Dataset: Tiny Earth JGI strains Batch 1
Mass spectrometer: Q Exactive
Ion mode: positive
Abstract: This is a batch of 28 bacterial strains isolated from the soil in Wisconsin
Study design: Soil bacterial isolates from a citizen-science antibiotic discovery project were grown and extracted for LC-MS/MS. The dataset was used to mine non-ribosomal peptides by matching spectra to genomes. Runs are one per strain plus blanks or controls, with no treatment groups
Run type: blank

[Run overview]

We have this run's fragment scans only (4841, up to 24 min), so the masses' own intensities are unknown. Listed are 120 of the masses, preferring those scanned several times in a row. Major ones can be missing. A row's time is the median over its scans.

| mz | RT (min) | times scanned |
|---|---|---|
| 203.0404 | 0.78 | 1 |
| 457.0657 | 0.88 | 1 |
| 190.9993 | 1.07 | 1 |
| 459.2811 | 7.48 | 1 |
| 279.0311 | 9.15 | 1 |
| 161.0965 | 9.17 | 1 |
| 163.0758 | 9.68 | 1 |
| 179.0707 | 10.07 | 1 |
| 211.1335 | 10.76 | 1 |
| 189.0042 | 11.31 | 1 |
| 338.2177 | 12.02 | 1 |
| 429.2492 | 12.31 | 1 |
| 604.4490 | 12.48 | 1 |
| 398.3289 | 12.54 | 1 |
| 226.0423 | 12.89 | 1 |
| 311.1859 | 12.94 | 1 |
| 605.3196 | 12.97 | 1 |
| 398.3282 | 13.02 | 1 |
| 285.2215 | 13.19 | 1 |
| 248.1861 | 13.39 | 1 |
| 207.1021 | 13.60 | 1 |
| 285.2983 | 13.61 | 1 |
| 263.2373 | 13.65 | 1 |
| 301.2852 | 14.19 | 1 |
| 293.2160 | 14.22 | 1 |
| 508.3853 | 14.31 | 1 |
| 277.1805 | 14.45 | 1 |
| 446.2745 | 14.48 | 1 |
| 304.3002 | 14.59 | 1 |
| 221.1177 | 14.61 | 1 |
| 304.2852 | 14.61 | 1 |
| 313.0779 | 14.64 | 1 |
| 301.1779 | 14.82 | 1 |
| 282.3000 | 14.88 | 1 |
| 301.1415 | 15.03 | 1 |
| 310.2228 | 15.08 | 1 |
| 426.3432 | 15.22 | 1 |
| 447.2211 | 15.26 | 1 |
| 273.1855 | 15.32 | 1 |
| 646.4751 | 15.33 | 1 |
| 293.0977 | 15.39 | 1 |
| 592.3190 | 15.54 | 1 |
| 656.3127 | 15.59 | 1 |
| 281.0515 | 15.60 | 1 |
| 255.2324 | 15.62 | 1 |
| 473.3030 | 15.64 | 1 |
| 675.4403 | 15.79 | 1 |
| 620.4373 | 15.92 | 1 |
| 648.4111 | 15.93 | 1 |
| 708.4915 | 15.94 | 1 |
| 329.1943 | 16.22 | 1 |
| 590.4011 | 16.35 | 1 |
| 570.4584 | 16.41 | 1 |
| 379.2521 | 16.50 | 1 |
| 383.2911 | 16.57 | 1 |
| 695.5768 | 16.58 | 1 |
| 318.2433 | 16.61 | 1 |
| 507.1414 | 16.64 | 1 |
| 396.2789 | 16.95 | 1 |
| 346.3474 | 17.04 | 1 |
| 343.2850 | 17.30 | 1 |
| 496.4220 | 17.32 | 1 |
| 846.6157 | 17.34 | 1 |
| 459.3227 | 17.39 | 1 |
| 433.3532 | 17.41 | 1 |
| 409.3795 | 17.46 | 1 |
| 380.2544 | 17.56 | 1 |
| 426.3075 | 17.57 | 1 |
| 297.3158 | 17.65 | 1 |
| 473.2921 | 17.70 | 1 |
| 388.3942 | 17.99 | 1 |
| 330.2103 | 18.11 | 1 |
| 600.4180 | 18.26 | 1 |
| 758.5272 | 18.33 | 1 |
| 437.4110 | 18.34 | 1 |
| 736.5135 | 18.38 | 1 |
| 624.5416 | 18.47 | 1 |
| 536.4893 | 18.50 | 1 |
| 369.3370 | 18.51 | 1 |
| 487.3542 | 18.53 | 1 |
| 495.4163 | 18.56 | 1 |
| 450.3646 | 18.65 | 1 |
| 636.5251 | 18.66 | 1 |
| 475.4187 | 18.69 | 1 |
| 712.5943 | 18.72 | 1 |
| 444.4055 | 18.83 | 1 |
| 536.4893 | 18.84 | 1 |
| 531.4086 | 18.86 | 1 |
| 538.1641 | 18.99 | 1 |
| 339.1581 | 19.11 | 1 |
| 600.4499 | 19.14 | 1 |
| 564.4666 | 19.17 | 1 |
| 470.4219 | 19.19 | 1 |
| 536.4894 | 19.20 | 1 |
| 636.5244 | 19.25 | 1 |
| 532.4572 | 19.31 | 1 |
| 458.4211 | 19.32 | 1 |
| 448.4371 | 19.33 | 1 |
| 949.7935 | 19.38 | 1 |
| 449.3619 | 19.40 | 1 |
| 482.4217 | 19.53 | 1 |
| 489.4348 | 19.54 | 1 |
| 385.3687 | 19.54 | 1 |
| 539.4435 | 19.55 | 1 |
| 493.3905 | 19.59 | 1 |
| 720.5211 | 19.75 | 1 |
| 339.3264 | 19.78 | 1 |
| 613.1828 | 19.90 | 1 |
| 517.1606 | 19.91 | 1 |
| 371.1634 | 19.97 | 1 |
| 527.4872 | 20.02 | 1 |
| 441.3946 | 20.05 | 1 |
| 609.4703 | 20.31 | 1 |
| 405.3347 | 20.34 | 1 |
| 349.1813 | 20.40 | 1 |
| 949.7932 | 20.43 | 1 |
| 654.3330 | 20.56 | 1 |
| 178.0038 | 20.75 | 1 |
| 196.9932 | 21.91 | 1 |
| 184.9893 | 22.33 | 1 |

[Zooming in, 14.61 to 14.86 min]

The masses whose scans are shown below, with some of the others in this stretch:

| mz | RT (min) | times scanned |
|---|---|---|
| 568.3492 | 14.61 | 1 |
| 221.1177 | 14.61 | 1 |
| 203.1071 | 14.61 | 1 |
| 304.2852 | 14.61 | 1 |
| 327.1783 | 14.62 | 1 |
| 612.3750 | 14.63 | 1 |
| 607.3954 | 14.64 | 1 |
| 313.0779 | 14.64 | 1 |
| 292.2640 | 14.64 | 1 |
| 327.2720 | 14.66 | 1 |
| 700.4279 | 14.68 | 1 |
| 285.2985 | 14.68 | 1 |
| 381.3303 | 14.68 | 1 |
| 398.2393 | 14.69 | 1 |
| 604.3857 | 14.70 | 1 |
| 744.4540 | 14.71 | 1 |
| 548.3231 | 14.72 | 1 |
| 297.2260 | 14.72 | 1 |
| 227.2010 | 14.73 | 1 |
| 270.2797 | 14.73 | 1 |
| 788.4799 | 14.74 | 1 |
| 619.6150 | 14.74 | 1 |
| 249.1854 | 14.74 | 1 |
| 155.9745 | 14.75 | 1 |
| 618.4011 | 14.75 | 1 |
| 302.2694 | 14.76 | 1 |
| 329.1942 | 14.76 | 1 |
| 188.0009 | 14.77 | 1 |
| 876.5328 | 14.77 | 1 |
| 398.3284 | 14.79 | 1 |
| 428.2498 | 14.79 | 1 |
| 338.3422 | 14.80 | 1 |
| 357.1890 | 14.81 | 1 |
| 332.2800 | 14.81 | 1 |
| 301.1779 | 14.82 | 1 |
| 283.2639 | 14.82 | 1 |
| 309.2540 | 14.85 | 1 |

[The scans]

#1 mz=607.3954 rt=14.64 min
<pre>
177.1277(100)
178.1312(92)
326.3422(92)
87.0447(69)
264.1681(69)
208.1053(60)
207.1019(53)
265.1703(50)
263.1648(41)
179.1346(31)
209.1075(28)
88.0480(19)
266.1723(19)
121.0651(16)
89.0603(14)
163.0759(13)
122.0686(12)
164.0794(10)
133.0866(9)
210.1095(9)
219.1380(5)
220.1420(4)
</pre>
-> Small ions: 133.0866 C6H13O3+, 121.0651 C8H9O+, 89.0603 C4H9O2+, 87.0447 C4H7O2+.

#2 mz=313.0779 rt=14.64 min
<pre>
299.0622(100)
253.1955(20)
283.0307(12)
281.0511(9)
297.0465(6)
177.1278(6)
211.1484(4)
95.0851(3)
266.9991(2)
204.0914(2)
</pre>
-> Reads as siloxane background ion.

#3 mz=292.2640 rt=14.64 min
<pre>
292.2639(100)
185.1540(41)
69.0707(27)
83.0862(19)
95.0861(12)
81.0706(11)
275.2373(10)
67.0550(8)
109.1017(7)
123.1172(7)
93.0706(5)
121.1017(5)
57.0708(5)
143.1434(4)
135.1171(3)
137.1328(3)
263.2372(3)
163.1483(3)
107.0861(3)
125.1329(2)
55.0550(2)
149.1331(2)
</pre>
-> Ion formula C19H34NO+; adduct and structure open.
Annotated peaks:
  55.0550 = C4H7+
  57.0708 = C4H9+
  67.0550 = C5H7+
  69.0707 = C5H9+
  81.0706 = C6H9+
  83.0862 = C6H11+
  93.0706 = C7H9+
  95.0861 = C7H11+
  107.0861 = C8H11+
  109.1017 = C8H13+
  121.1017 = C9H13+
  123.1172 = C9H15+
  125.1329 = C9H17+
  135.1171 = C10H15+
  137.1328 = C10H17+
  143.1434 = C9H19O+
  149.1331 = C11H17+
  163.1483 = C12H19+
  263.2372 = C18H31O+ (loss of CH3N)
  275.2373 = C19H31O+ (loss of NH3)
  292.2639 = precursor

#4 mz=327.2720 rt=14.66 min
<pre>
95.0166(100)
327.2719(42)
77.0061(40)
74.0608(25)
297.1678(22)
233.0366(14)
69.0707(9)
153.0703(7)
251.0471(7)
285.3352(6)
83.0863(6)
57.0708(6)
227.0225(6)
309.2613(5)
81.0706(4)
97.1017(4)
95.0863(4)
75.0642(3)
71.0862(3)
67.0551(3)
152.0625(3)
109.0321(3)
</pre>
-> Small ions: 83.0863 C6H11+, 74.0608 C3H8NO+, 69.0707 C5H9+, 57.0708 C4H9+.

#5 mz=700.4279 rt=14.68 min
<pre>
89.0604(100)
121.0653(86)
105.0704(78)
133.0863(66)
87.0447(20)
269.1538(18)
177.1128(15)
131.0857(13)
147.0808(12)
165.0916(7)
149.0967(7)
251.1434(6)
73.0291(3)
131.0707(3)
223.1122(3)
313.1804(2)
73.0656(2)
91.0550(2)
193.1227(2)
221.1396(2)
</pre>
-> Likely formula C36H58O12 ([M+NH4]+, ion C36H62NO12+).
Annotated peaks:
  87.0447 = C4H7O2+
  89.0604 = C4H9O2+
  105.0704 = C8H9+
  121.0653 = C8H9O+
  131.0857 = C10H11+
  133.0863 = C6H13O3+
  147.0808 = C10H11O+
  149.0967 = C10H13O+
  165.0916 = C10H13O2+
  177.1128 = C8H17O4+
  251.1434 = C18H19O+
  269.1538 = C18H21O2+

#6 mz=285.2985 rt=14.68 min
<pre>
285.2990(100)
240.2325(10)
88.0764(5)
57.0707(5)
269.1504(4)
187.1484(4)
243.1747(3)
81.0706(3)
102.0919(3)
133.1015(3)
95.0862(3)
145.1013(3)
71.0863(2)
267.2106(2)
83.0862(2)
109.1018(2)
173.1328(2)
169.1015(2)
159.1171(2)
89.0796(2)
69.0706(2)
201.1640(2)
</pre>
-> Small ions: 83.0862 C6H11+, 81.0706 C6H9+, 71.0863 C5H11+, 69.0706 C5H9+, 57.0707 C4H9+.

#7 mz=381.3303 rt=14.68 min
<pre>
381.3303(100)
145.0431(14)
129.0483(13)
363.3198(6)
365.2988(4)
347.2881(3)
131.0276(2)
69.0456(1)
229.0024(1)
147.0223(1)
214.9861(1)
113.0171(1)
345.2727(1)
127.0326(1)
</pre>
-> Mass differences fit H2O to 363.3198. Small ions: 69.0456 C3H5N2+.

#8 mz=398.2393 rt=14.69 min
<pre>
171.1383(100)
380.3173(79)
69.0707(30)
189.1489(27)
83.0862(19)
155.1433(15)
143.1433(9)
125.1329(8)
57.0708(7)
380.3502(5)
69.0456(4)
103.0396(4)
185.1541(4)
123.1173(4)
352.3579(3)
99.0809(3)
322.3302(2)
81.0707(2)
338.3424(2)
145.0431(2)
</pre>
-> Small ions: 143.1433 C9H19O+, 125.1329 C9H17+, 83.0862 C6H11+, 69.0707 C5H9+, 57.0708 C4H9+.

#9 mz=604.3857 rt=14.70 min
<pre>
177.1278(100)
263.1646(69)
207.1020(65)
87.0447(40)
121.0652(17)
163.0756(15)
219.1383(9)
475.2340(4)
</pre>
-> Likely Cc1cc(CCC(=O)OCCOCCOCCOC(=O)CCc2cc(C)c(O)c(C(C)(C)C)c2)cc(C(C)(C)C)c1O (C34H50O8, [M+NH4]+). Likely class: Benzene and substituted derivatives.
Annotated peaks:
  87.0447 = C4H7O2+
  121.0652 = C8H9O+
  163.0756 = C10H11O2+
  177.1278 = C12H17O+ from *Cc1cc(C)c(O)c(C(C)(C)C)c1
  207.1020 = C12H15O3+
  219.1383 = C14H19O2+ from *C(=O)CCc1cc(C)c(O)c(C(C)(C)C)c1
  263.1646 = C16H23O3+ from *CCOC(=O)CCc1cc(C)c(O)c(C(C)(C)C)c1
Structure candidates for C34H50O8 [M+NH4]+, most likely first:
  Cc1cc(CCC(=O)OCCOCCOCCOC(=O)CCc2cc(C)c(O)c(C(C)(C)C)c2)cc(C(C)(C)C)c1O, p=0.73
  not listed, p=0.27

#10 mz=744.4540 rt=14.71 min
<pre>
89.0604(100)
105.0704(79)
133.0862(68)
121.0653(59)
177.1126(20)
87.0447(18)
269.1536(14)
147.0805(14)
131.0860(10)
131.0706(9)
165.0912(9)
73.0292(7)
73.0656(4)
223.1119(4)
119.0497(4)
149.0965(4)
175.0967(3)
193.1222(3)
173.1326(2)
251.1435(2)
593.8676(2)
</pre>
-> Likely formula C38H62O13 ([M+NH4]+, ion C38H66NO13+).
Annotated peaks:
  73.0292 = C3H5O2+
  87.0447 = C4H7O2+
  89.0604 = C4H9O2+
  105.0704 = C8H9+
  121.0653 = C8H9O+
  131.0706 = C6H11O3+
  131.0860 = C10H11+
  133.0862 = C6H13O3+
  147.0805 = C10H11O+
  165.0912 = C10H13O2+
  177.1126 = C8H17O4+

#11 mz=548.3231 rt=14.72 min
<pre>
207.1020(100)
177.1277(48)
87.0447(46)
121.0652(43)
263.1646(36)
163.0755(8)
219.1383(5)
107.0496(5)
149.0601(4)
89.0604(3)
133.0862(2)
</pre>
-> Likely Cc1cc(CCC(=O)OCCOCCOCCOC(=O)CCc2cc(C)c(O)c(C(C)(C)C)c2)ccc1O (C30H42O8, [M+NH4]+).
Annotated peaks:
  87.0447 = C4H7O2+
  107.0496 = C7H7O+ hydroxybenzyl
  121.0652 = C8H9O+ from *Cc1ccc(O)c(C)c1
  149.0601 = C9H9O2+
  163.0755 = C10H11O2+ from *C(=O)CCc1ccc(O)c(C)c1
  177.1277 = C12H17O+ from *Cc1cc(C)c(O)c(C(C)(C)C)c1
  207.1020 = C12H15O3+ from *CCOC(=O)CCc1ccc(O)c(C)c1
  219.1383 = C14H19O2+ from *C(=O)CCc1cc(C)c(O)c(C(C)(C)C)c1
  263.1646 = C16H23O3+ from *CCOC(=O)CCc1cc(C)c(O)c(C(C)(C)C)c1
Structure candidates for C30H42O8 [M+NH4]+, most likely first:
  Cc1cc(CCC(=O)OCCOCCOCCOC(=O)CCc2cc(C)c(O)c(C(C)(C)C)c2)ccc1O, p=0.72
  not listed, p=0.28

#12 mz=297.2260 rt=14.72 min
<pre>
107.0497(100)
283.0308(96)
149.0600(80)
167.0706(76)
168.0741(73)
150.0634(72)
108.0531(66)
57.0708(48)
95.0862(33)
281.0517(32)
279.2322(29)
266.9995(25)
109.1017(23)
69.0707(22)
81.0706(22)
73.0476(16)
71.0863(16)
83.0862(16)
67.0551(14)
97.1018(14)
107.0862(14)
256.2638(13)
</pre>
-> Small ions: 109.1017 C8H13+, 107.0862 C8H11+, 97.1018 C7H13+, 95.0862 C7H11+, 83.0862 C6H11+, 81.0706 C6H9+, 71.0863 C5H11+, 69.0707 C5H9+, 67.0551 C5H7+.

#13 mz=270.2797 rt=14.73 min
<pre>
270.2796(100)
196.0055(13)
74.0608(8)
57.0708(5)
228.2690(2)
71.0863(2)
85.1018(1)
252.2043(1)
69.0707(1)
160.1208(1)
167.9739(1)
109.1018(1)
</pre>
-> Likely formula C17H35NO ([M+H]+, ion C17H36NO+).
Annotated peaks:
  57.0708 = C4H9+
  69.0707 = C5H9+
  71.0863 = C5H11+
  74.0608 = C3H8NO+
  85.1018 = C6H13+
  109.1018 = C8H13+
  228.2690 = C15H34N+ (loss of C2H2O)
  270.2796 = precursor

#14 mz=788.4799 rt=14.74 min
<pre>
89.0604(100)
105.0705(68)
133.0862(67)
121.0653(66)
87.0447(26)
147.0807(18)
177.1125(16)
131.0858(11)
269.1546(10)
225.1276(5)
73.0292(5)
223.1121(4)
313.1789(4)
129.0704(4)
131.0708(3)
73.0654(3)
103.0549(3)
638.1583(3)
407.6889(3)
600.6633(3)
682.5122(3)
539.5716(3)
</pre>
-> Likely formula C40H66O14 ([M+NH4]+, ion C40H70NO14+).
Annotated peaks:
  73.0292 = C3H5O2+
  87.0447 = C4H7O2+
  89.0604 = C4H9O2+
  105.0705 = C8H9+
  121.0653 = C8H9O+
  131.0858 = C10H11+
  133.0862 = C6H13O3+
  147.0807 = C10H11O+
  177.1125 = C8H17O4+
  223.1121 = C16H15O+
  225.1276 = C16H17O+
  269.1546 = C18H21O2+

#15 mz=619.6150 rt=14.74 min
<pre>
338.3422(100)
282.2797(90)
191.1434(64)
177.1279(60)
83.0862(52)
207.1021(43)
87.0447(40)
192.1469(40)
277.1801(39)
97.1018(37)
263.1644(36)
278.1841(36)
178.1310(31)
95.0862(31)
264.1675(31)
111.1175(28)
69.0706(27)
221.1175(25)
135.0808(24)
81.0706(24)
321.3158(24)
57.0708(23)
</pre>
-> Ion formula probably C40H79N2O2+.
Annotated peaks:
  57.0708 = C4H9+
  69.0706 = C5H9+
  81.0706 = C6H9+
  83.0862 = C6H11+
  87.0447 = C4H7O2+
  95.0862 = C7H11+
  97.1018 = C7H13+
  111.1175 = C8H15+
  135.0808 = C9H11O+
  177.1279 = C12H17O+
  191.1434 = C13H19O+
  282.2797 = C18H36NO+
  321.3158 = C22H41O+
  338.3422 = C22H44NO+

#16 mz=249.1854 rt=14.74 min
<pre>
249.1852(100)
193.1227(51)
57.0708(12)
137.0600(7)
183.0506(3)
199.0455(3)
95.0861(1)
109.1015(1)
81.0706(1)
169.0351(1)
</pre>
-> Likely 3',5'-Bis(tert-butyl)-4'-hydroxyacetophenone, CC(=O)c1cc(C(C)(C)C)c(O)c(C(C)(C)C)c1 (C16H24O2, [M+H]+).
Annotated peaks:
  57.0708 = C4H9+ from *C(C)(C)C
  137.0600 = C8H9O2+
  193.1227 = C12H17O2+ from *c1cc(C(C)=O)cc(C(C)(C)C)c1O
  249.1852 = precursor
Structure candidates for C16H24O2 [M+H]+, most likely first:
  3',5'-Bis(tert-butyl)-4'-hydroxyacetophenone, CC(=O)c1cc(C(C)(C)C)c(O)c(C(C)(C)C)c1, p=0.75
  1-(3,5-ditert-butyl-2-hydroxyphenyl)ethanone, CC(=O)c1cc(C(C)(C)C)cc(C(C)(C)C)c1O, p=0.03
  7-tert-butyl-2,2,8-trimethyl-3,4-dihydrochromen-6-ol, Cc1c2c(cc(O)c1C(C)(C)C)CCC(C)(C)O2, p=0.03
  not listed, p=0.19

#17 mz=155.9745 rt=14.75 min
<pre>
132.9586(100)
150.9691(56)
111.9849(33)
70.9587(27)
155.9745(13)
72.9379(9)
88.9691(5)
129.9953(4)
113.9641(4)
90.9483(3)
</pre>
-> Reads as inorganic or metal-containing ion.

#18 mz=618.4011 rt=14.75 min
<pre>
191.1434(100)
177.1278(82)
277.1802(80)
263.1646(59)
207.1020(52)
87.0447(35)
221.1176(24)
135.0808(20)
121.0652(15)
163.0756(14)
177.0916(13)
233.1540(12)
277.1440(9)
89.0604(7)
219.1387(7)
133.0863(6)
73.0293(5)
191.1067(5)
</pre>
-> Likely formula C35H52O8 ([M+NH4]+, ion C35H56NO8+). Likely class: Benzene and substituted derivatives.
Annotated peaks:
  73.0293 = C3H5O2+
  87.0447 = C4H7O2+
  121.0652 = C8H9O+
  135.0808 = C9H11O+
  163.0756 = C10H11O2+
  177.0916 = C11H13O2+
  177.1278 = C12H17O+
  191.1067 = C12H15O2+
  191.1434 = C13H19O+
  207.1020 = C12H15O3+
  219.1387 = C14H19O2+
  221.1176 = C13H17O3+
  233.1540 = C15H21O2+
  263.1646 = C16H23O3+
  277.1440 = C16H21O4+
  277.1802 = C17H25O3+
Structure candidates for C35H52O8 [M+NH4]+, most likely first:
  COc1c(C)cc(CCC(=O)OCCOCCOCCOC(=O)CCc2cc(C)c(O)c(C(C)(C)C)c2)cc1C(C)(C)C, p=0.06
  CCC(C)(C)c1cc(CCC(=O)OCCOCCOCCOC(=O)CCc2cc(C)c(O)c(C(C)(C)C)c2)cc(C)c1O (in silico), p=0.05
  Cc1cc(CCC(=O)OCCOCCOCCOC(=O)CCc2cc(C(C)(C)C)c(O)c(C)c2C)cc(C(C)(C)C)c1O (in silico), p=0.03
  not listed, p=0.86

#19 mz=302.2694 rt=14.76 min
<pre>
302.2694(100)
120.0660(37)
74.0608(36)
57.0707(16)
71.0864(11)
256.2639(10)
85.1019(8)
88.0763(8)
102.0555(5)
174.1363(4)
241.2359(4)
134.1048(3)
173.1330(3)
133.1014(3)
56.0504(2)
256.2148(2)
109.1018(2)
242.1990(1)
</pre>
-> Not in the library, but it fragments like a known compound (CCCCCCCCC(C)NC(C(=O)O)C(C)O) offset by +42.0470 = +C3H6. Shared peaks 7, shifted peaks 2. Formula C17H35NO3, [M+H]+. Treat the relationship as a lead only.
Annotated peaks:
  56.0504 = C3H6N+
  57.0707 = C4H9+
  71.0864 = C5H11+
  74.0608 = C3H8NO+
  85.1019 = C6H13+
  102.0555 = C4H8NO2+
  120.0660 = C4H10NO3+
  256.2639 = C16H34NO+ (loss of CH2O2)
  302.2694 = precursor

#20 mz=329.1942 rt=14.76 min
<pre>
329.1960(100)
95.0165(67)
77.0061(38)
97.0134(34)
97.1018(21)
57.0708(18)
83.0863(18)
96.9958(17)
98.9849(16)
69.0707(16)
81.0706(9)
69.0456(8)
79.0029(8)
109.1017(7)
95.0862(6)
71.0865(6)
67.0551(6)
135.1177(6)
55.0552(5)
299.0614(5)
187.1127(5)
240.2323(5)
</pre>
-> Small ions: 135.1177 C10H15+, 109.1017 C8H13+, 97.1018 C7H13+, 95.0862 C7H11+, 83.0863 C6H11+, 81.0706 C6H9+, 69.0707 C5H9+, 69.0456 C3H5N2+, 67.0551 C5H7+.

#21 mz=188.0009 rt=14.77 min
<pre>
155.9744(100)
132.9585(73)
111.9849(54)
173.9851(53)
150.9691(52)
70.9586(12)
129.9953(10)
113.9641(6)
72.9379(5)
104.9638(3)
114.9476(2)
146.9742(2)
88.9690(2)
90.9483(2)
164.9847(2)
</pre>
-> Reads as inorganic or metal-containing ion.

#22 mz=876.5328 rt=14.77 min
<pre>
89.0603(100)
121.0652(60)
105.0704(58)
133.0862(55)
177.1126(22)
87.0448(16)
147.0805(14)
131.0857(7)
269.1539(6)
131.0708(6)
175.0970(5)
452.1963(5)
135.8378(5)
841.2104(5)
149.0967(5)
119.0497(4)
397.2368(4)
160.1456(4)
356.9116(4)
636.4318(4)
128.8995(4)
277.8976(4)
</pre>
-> Likely formula C44H74O16 ([M+NH4]+, ion C44H78NO16+).
Annotated peaks:
  87.0448 = C4H7O2+
  89.0603 = C4H9O2+
  105.0704 = C8H9+
  119.0497 = C8H7O+
  121.0652 = C8H9O+
  131.0708 = C6H11O3+
  131.0857 = C10H11+
  133.0862 = C6H13O3+
  147.0805 = C10H11O+
  149.0967 = C10H13O+
  175.0970 = C8H15O4+
  177.1126 = C8H17O4+
  269.1539 = C18H21O2+

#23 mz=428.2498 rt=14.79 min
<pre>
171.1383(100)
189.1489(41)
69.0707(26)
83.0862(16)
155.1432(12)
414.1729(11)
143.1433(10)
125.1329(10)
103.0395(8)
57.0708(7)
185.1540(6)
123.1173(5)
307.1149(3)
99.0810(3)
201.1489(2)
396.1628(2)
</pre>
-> Candidate ion formulas, none certain: C18H38NO10+ 0.80. The first would be C18H34O10 as [M+NH4]+. Under C18H38NO10+: fragment formulas: 189.1489 C10H21O3+, 185.1540 C11H21O2+, 171.1383 C10H19O2+, 155.1432 C10H19O+, 143.1433 C9H19O+, 125.1329 C9H17+, 123.1173 C9H15+, 103.0395 C4H7O3+, 83.0862 C6H11+, 69.0707 C5H9+, 57.0708 C4H9+.

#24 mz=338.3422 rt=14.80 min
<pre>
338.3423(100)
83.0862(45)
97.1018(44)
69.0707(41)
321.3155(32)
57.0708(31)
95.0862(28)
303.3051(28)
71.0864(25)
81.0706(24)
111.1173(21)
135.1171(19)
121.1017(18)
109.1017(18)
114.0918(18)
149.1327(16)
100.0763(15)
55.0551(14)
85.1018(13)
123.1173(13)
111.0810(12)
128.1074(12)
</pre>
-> Ion formula C22H44NO+; adduct and structure open.
Annotated peaks:
  55.0551 = C4H7+
  57.0708 = C4H9+
  69.0707 = C5H9+
  71.0864 = C5H11+
  81.0706 = C6H9+
  83.0862 = C6H11+
  85.1018 = C6H13+
  95.0862 = C7H11+
  97.1018 = C7H13+
  100.0763 = C5H10NO+
  109.1017 = C8H13+
  111.0810 = C7H11O+
  111.1173 = C8H15+
  114.0918 = C6H12NO+
  121.1017 = C9H13+
  123.1173 = C9H15+
  128.1074 = C7H14NO+
  135.1171 = C10H15+
  149.1327 = C11H17+
  303.3051 = C22H39+ (loss of H2O + NH3)
  321.3155 = C22H41O+ (loss of NH3)
  338.3423 = precursor

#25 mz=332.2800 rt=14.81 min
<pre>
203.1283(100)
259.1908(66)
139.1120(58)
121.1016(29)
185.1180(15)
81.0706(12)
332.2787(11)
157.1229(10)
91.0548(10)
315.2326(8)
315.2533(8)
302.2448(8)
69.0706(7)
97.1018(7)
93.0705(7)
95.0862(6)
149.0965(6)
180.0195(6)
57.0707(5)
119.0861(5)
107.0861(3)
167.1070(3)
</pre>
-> Best structure, with high confidence: Dibutyl sebacate, CCCCOC(=O)CCCCCCCCC(=O)OCCCC (C18H34O4, [M+NH4]+).
Annotated peaks:
  57.0707 = C4H9+ from *CCCC
  69.0706 = C5H9+
  81.0706 = C6H9+
  91.0548 = C7H7+
  93.0705 = C7H9+
  95.0862 = C7H11+
  97.1018 = C7H13+
  119.0861 = C9H11+
  121.1016 = C9H13+
  139.1120 = C9H15O+
  149.0965 = C10H13O+
  157.1229 = C9H17O2+ from *CCCCC(=O)OCCCC
  203.1283 = C10H19O4+
  259.1908 = C14H27O4+ from *OC(=O)CCCCCCCCC(=O)OCCCC
  315.2533 = C18H35O4+ (loss of NH3)
  332.2787 = precursor
Structure candidates for C18H34O4 [M+NH4]+, most likely first:
  Dibutyl sebacate, CCCCOC(=O)CCCCCCCCC(=O)OCCCC, p=0.92
  not listed, p=0.08

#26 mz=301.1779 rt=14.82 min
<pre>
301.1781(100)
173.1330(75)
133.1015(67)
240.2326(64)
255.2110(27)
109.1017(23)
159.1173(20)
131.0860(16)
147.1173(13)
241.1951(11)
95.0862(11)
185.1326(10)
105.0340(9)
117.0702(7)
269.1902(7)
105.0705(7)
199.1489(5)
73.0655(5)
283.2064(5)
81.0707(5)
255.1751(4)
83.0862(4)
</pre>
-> Ion formula probably C17H26NaO3+.
Annotated peaks:
  73.0655 = C4H9O+
  81.0707 = C6H9+
  83.0862 = C6H11+
  95.0862 = C7H11+
  105.0340 = C7H5O+
  105.0705 = C8H9+
  109.1017 = C8H13+
  117.0702 = C9H9+
  131.0860 = C10H11+
  133.1015 = C10H13+
  147.1173 = C11H15+
  159.1173 = C12H15+
  173.1330 = C13H17+
  185.1326 = C14H17+
  199.1489 = C15H19+
  301.1781 = precursor

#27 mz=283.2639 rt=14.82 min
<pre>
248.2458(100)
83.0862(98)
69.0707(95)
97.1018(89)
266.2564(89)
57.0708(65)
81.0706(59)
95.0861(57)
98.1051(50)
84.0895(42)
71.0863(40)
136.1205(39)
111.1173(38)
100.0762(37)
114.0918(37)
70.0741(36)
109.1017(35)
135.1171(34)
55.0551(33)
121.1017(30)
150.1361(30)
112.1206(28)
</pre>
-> Ion formula C18H35O2+; adduct and structure open.
Annotated peaks:
  55.0551 = C4H7+
  57.0708 = C4H9+
  69.0707 = C5H9+
  71.0863 = C5H11+
  81.0706 = C6H9+
  83.0862 = C6H11+
  95.0861 = C7H11+
  97.1018 = C7H13+
  109.1017 = C8H13+
  111.1173 = C8H15+
  121.1017 = C9H13+
  135.1171 = C10H15+

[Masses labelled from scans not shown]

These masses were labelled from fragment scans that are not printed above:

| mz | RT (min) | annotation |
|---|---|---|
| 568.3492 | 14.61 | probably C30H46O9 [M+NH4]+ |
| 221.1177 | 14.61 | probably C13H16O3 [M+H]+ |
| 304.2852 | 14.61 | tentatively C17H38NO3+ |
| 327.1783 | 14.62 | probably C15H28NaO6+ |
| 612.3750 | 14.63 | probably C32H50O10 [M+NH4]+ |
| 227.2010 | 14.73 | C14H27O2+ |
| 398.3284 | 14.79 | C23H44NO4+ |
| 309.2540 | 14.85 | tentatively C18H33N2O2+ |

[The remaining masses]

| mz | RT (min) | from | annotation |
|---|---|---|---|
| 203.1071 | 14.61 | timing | probably [M+H-H2O]+ of the molecule that gives 221.1177 (C13H16O3) |
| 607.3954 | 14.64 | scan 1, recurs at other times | unknown (perhaps background, or a peak's tail) |
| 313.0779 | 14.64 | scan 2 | probably a siloxane background ion |
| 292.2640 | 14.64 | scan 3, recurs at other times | C19H34NO+ (perhaps background, or a peak's tail) |
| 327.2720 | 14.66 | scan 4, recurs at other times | unknown (perhaps background, or a peak's tail) |
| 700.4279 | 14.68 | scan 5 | probably C36H58O12 [M+NH4]+ |
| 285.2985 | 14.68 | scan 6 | unknown |
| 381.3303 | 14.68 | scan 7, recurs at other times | unknown (perhaps background, or a peak's tail) |
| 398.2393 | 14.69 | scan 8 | unknown |
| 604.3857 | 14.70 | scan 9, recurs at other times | likely Cc1cc(CCC(=O)OCCOCCOCCOC(=O)CCc2cc(C)c(O)c(C(C)(C)C)c2)cc(C(C)(C)C)c1O, C34H50O8 [M+NH4]+, usually a lab contaminant (perhaps background, or a peak's tail) |
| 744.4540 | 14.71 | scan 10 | probably C38H62O13 [M+NH4]+ |
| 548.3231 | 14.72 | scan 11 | likely Cc1cc(CCC(=O)OCCOCCOCCOC(=O)CCc2cc(C)c(O)c(C(C)(C)C)c2)ccc1O, C30H42O8 [M+NH4]+, usually a lab contaminant |
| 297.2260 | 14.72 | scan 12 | unknown |
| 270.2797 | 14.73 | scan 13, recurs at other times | probably C17H35NO [M+H]+ (perhaps background, or a peak's tail) |
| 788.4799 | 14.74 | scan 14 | probably C40H66O14 [M+NH4]+ |
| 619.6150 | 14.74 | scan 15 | tentatively C40H79N2O2+ |
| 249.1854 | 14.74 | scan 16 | likely 3',5'-Bis(tert-butyl)-4'-hydroxyacetophenone, C16H24O2 [M+H]+, usually a lab contaminant |
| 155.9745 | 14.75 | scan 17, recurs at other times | probably an inorganic or metal-containing ion (perhaps background, or a peak's tail) |
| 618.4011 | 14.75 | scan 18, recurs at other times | probably C35H52O8 [M+NH4]+ (perhaps background, or a peak's tail) |
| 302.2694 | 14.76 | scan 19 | probably C17H35NO3 [M+H]+ |
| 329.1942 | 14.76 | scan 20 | unknown |
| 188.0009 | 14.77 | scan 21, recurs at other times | probably an inorganic or metal-containing ion (perhaps background, or a peak's tail) |
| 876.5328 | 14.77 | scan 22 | probably C44H74O16 [M+NH4]+ |
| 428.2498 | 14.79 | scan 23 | unknown |
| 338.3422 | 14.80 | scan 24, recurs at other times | C22H44NO+ (perhaps background, or a peak's tail) |
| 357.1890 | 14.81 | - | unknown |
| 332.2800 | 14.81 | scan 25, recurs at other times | Dibutyl sebacate, C18H34O4 [M+NH4]+, usually a lab contaminant (perhaps background, or a peak's tail) |
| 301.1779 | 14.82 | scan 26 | tentatively C17H26NaO3+ |
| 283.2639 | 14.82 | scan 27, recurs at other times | C18H35O2+ (perhaps background, or a peak's tail) |

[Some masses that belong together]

- At 14.61 min, 2 masses probably come from one molecule, C13H16O3: 221.1177 [M+H]+ and 203.1071 [M+H-H2O]+.